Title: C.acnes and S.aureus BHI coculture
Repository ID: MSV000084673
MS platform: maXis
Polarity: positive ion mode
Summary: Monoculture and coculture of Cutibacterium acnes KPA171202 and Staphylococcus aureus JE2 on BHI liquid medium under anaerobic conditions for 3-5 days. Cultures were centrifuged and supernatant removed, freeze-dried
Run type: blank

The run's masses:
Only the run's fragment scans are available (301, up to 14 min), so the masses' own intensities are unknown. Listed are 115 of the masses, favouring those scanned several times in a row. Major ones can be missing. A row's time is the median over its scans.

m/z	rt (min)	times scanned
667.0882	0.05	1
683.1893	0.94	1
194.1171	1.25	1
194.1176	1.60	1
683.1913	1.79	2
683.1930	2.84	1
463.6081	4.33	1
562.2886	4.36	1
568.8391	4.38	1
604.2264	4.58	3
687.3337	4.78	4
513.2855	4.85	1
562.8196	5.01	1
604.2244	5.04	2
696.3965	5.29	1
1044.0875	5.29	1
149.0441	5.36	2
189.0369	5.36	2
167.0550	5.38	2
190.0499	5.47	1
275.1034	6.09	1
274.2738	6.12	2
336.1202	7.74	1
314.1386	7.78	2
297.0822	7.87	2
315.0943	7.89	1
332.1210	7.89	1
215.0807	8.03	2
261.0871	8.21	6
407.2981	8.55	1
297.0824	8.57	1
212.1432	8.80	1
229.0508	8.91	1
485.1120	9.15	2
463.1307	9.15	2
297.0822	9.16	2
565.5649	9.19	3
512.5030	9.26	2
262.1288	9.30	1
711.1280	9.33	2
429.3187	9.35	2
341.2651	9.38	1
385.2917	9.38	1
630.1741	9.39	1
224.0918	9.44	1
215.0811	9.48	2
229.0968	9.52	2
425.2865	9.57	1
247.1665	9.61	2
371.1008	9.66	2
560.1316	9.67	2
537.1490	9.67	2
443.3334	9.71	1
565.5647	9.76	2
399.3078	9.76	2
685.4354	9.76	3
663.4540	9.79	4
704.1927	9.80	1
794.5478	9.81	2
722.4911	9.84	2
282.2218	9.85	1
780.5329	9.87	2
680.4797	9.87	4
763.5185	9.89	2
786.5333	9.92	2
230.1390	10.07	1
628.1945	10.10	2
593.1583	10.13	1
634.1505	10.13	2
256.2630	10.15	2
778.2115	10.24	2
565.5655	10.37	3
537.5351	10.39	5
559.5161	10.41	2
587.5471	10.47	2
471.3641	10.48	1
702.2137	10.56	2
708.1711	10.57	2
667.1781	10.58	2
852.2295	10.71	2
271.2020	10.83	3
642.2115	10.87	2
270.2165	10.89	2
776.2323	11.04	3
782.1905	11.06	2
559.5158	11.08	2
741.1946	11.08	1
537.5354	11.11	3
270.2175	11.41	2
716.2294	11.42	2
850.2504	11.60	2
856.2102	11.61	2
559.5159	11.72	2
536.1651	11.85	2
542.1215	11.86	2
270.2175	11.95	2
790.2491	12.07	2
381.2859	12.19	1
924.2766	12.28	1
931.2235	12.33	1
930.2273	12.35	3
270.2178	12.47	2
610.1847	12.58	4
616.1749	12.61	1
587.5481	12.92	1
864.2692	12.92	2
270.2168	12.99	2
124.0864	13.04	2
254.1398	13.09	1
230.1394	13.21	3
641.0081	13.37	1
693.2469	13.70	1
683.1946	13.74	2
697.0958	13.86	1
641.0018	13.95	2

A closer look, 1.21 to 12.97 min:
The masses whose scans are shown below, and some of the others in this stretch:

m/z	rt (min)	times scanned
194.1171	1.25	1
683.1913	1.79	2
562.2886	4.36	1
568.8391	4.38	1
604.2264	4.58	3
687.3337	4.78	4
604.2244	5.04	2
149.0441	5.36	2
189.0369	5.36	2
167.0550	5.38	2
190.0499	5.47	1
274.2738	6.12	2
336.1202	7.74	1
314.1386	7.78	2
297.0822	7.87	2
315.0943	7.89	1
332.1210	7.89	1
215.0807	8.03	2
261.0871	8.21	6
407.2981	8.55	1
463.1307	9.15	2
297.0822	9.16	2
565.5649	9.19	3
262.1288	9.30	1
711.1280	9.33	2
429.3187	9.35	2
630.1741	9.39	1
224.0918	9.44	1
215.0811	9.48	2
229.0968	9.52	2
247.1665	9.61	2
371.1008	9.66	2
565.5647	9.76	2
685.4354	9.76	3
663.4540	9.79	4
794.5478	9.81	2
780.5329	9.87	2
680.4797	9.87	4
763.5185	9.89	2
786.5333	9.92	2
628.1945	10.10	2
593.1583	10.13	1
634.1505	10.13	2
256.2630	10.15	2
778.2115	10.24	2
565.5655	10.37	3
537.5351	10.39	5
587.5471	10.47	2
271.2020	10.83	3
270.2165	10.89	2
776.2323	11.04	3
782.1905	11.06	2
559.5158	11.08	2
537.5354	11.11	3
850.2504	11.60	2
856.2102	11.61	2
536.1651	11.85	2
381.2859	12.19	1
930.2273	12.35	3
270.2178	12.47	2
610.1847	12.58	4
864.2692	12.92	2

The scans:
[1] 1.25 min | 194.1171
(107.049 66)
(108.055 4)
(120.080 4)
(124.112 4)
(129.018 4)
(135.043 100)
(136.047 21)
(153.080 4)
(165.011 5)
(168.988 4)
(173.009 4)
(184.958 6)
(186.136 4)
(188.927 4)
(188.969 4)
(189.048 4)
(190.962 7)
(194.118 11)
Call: Best ion formula, uncertain: C11H16NO2+. A better scan would help confirm this.
Fragment ions:
- m/z 107.049 C7H7O+ (loss of C4H9NO)
- m/z 120.080 C8H10N+ (loss of C3H6O2)
- m/z 135.043 C8H7O2+ (loss of C3H9N)
- m/z 194.118 C11H16NO2+ precursor

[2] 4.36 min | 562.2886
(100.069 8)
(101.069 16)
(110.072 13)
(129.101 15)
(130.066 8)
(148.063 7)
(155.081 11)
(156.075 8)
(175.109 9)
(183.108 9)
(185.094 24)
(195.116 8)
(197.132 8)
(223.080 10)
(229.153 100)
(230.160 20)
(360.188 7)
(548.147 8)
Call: C24H44N5O8S+; most likely C24H43N5O8S as [M+H]+. No structure assigned. A better scan would help confirm this.
Fragment ions:
- m/z 129.101 C6H13N2O+
- m/z 155.081 C7H11N2O2+
- m/z 156.075 C6H10N3O2+
- m/z 183.108 C4H15N4O4+
- m/z 185.094 C11H11N3+•
- m/z 197.132 C15H17+
- m/z 223.080 C8H15O7+
- m/z 230.160 C9H20N5O2+

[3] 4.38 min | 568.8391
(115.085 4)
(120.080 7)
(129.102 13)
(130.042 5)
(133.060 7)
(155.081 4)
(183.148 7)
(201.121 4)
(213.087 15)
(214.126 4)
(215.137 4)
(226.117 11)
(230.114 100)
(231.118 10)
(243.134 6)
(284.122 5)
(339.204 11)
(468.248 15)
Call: Small ions: 129.102 C6H13N2O+, 120.080 C8H10N+.

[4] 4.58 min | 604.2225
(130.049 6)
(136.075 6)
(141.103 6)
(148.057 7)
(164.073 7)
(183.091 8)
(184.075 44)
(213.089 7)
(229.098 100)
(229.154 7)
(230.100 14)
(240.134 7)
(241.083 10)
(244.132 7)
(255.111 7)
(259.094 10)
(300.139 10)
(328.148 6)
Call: Small ions: 136.075 C8H10NO+, 130.049 C5H8NO3+.

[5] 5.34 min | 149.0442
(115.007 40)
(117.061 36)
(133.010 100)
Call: C5H9O5+; most likely C5H8O5 as [M+H]+. No structure assigned. Much of the strong signal is not assigned to this ion.

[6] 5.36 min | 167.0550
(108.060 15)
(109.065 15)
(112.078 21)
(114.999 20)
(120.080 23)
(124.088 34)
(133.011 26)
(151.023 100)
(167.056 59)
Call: Unassigned.

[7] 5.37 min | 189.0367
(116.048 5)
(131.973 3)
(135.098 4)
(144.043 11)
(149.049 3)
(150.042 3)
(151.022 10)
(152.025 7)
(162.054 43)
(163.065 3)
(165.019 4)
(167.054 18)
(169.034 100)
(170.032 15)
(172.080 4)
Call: Ion formula C5H10NaO6+; adduct and structure open. Another ion of the same compound would help confirm this. Much of the strong signal is not assigned to this ion.

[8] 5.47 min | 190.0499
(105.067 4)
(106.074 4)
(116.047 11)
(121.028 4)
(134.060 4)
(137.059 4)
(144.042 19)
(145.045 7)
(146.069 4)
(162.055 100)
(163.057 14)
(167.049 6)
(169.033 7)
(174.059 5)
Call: Best ion formula, uncertain: C10H8NO3+. The call may need more than this one scan.
Fragment ions:
- m/z 162.055 C9H8NO2+ (loss of CO)
Possible structures for C10H7NO3 [M+H]+ (probability):
- 0.43 Kynurenic acid, O=C(O)c1cc(=O)c2ccccc2[nH]1
- 0.03 8-hydroxy-2-quinolinecarboxylic acid, O=C(O)c1ccc2cccc(O)c2n1
- 0.54 other

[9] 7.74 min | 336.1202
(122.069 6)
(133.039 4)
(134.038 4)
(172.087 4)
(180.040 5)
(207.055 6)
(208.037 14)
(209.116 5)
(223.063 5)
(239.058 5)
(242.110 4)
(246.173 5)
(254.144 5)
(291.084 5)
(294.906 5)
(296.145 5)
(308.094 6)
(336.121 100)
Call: Ion formula C18H19NNaO4+; adduct and structure open. Another ion of the same compound would help confirm this.

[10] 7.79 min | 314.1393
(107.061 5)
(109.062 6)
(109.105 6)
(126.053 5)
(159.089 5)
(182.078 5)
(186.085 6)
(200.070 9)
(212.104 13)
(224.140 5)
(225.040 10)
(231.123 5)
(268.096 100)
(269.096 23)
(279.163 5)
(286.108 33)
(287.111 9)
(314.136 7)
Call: [M+H]+ of C18H19NO4, probably Coumarin 314, CCOC(=O)c1cc2cc3c4c(c2oc1=O)CCCN4CCC3. A better scan would help confirm this.
Fragment ions:
- m/z 200.070 C12H10NO2+
- m/z 212.104 C11H16O4+•
- m/z 268.096 C16H14NO3+ (loss of C2H6O)
- m/z 314.136 C18H20NO4+ precursor
Possible structures for C18H19NO4 [M+H]+ (probability):
- 0.78 Coumarin 314, CCOC(=O)c1cc2cc3c4c(c2oc1=O)CCCN4CCC3
- 0.22 other

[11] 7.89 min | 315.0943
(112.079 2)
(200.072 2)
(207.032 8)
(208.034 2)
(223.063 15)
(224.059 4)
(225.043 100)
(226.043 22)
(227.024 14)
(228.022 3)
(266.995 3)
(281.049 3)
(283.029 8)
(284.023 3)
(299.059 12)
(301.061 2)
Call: Reads as siloxane background ion.

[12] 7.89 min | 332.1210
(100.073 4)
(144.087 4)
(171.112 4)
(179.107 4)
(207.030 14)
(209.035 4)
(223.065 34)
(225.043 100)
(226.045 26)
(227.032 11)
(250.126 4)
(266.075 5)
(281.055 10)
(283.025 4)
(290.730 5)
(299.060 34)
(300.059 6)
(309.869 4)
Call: Reads as siloxane background ion.

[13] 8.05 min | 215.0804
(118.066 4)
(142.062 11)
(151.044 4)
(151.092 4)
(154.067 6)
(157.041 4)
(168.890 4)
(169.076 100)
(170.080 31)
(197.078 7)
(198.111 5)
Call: C12H11N2O2+; most likely C12H10N2O2 as [M+H]+. No structure assigned. A better scan would help confirm this.
Fragment ions:
- m/z 169.076 C11H9N2+ (loss of CH2O2)
Possible structures for C12H10N2O2 [M+H]+ (probability):
- 0.29 4,9-dihydro-3H-pyrido[3,4-b]indole-3-carboxylic acid, O=C(O)C1Cc2c([nH]c3ccccc23)C=N1
- 0.71 other

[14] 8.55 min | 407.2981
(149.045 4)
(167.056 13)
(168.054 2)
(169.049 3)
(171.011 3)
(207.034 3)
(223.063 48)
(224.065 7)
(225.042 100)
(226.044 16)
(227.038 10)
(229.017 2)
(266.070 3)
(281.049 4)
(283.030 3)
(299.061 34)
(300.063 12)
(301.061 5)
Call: Reads as siloxane background ion.

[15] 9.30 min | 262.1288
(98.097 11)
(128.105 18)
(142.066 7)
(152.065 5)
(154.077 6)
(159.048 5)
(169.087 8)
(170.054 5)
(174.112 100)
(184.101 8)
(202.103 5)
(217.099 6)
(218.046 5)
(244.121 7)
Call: C11H20NO6+; most likely C11H19NO6 as [M+H]+. No structure assigned. Likely class: Carboxylic acids and derivatives.
Fragment ions:
- m/z 98.097 C6H12N+
- m/z 174.112 C8H16NO3+ (loss of C3H4O3)

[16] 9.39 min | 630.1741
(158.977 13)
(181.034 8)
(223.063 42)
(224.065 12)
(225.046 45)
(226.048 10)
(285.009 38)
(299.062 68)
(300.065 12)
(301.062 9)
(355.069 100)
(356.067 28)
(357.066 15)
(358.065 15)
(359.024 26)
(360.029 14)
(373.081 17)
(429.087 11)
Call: Reads as siloxane background ion.

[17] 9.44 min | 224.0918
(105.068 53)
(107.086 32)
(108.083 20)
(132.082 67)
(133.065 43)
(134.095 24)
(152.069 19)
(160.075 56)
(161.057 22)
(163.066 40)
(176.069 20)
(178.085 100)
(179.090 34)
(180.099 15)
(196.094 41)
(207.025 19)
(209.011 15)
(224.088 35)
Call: C11H14NO4+; most likely C11H13NO4 as [M+H]+. No structure assigned.

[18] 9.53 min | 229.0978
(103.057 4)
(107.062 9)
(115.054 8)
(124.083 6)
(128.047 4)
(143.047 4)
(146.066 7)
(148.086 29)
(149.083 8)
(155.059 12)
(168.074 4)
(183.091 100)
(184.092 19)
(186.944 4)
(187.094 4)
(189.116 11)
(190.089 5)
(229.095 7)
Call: Mass differences fit CH2O2 to 183.091. Small ions: 115.054 C9H7+. Ranked ion formulas (unconfirmed): C13H13N2O2+, score 0.44.

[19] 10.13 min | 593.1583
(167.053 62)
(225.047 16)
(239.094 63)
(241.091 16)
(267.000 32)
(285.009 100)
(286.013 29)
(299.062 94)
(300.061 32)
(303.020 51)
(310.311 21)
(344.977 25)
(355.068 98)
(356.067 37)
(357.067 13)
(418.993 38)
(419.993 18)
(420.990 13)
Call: Reads as siloxane background ion.

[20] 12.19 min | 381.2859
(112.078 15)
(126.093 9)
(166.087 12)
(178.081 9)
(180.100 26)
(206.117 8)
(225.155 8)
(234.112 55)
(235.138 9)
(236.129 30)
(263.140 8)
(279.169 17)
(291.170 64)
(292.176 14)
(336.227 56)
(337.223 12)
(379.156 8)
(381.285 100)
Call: Mass differences fit C2H7N to 336.227.

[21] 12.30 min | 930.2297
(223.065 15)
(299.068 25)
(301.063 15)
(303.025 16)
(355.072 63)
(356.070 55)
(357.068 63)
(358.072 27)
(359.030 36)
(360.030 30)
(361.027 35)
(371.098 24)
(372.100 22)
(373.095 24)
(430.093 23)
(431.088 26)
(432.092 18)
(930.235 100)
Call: Reads as siloxane background ion. A better scan would help confirm this.

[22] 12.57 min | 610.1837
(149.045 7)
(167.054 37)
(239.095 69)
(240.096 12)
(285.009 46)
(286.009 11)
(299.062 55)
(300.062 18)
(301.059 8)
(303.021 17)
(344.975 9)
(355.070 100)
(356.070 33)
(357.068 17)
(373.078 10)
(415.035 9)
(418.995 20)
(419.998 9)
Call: Reads as siloxane background ion. A better scan would help confirm this.

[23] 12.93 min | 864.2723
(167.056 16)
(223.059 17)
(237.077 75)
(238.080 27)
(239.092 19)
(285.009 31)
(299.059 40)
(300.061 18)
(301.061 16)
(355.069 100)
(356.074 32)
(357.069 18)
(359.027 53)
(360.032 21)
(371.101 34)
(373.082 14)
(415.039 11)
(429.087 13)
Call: Reads as siloxane background ion.

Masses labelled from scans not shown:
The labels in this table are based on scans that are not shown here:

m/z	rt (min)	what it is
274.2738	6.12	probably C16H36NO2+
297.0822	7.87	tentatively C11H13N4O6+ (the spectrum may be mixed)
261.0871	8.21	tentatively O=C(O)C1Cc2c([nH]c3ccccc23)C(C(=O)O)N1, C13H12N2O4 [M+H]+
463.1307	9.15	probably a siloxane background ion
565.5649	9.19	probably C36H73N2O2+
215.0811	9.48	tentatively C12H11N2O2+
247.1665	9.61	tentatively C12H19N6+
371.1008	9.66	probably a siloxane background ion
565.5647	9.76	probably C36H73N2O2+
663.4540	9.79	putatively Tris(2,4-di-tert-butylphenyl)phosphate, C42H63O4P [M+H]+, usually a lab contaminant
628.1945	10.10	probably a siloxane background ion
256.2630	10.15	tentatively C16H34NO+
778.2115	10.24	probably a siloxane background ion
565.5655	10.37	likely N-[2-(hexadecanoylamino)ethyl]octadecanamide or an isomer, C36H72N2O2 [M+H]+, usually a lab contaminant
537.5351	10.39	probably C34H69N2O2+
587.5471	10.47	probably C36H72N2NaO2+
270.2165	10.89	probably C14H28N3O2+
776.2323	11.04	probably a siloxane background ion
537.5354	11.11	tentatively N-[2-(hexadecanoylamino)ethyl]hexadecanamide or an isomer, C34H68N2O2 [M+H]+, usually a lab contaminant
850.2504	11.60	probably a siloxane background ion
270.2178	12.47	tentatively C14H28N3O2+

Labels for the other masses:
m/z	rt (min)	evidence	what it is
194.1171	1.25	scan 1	tentatively C11H16NO2+
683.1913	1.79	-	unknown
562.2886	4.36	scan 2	probably C24H43N5O8S [M+H]+
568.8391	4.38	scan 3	unknown
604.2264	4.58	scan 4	unknown
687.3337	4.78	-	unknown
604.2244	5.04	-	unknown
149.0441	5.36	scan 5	probably C5H8O5 [M+H]+ (the spectrum may be mixed)
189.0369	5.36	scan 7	probably C5H10NaO6+ (the spectrum may be mixed)
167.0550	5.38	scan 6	unknown
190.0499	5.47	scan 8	tentatively C10H8NO3+
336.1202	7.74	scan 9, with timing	probably [M+Na]+ of the molecule that gives 314.1386 (likely Coumarin 314), usually a lab contaminant
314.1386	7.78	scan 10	likely Coumarin 314, C18H19NO4 [M+H]+, usually a lab contaminant
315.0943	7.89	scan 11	probably a siloxane background ion
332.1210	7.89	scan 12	probably a siloxane background ion
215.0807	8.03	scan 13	probably C12H10N2O2 [M+H]+
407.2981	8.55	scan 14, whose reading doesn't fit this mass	unknown
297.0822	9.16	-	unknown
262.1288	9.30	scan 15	probably C11H19NO6 [M+H]+
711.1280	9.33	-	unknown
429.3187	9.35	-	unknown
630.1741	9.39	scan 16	probably a siloxane background ion
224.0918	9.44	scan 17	probably C11H13NO4 [M+H]+
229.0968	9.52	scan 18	unknown
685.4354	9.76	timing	probably [M+Na]+ of the molecule that gives 663.4540 (putatively Tris(2,4-di-tert-butylphenyl)phosphate), usually a lab contaminant
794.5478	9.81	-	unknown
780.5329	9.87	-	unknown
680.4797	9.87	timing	probably [M+NH4]+ of the molecule that gives 663.4540 (putatively Tris(2,4-di-tert-butylphenyl)phosphate), usually a lab contaminant
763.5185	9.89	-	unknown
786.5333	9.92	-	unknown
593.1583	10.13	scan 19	probably a siloxane background ion
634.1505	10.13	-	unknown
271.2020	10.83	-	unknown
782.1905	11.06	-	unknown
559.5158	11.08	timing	probably [M+Na]+ of the molecule that gives 537.5354 (tentatively N-[2-(hexadecanoylamino)ethyl]hexadecanamide or an isomer), usually a lab contaminant
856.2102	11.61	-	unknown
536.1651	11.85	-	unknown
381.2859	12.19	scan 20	unknown
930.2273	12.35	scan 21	probably a siloxane background ion
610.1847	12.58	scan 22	probably a siloxane background ion
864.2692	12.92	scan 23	probably a siloxane background ion

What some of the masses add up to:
- At 7.78 min, 2 masses probably come from one molecule, likely Coumarin 314 (C18H19NO4), usually a lab contaminant: 314.1386 [M+H]+ and 336.1202 [M+Na]+.
- At 9.79 min, 3 masses probably come from one molecule, putatively Tris(2,4-di-tert-butylphenyl)phosphate (C42H63O4P), usually a lab contaminant: 663.4540 [M+H]+, 685.4354 [M+Na]+ and 680.4797 [M+NH4]+.
- At 11.11 min, 2 masses probably come from one molecule, tentatively N-[2-(hexadecanoylamino)ethyl]hexadecanamide or an isomer (C34H68N2O2), usually a lab contaminant: 537.5354 [M+H]+ and 559.5158 [M+Na]+.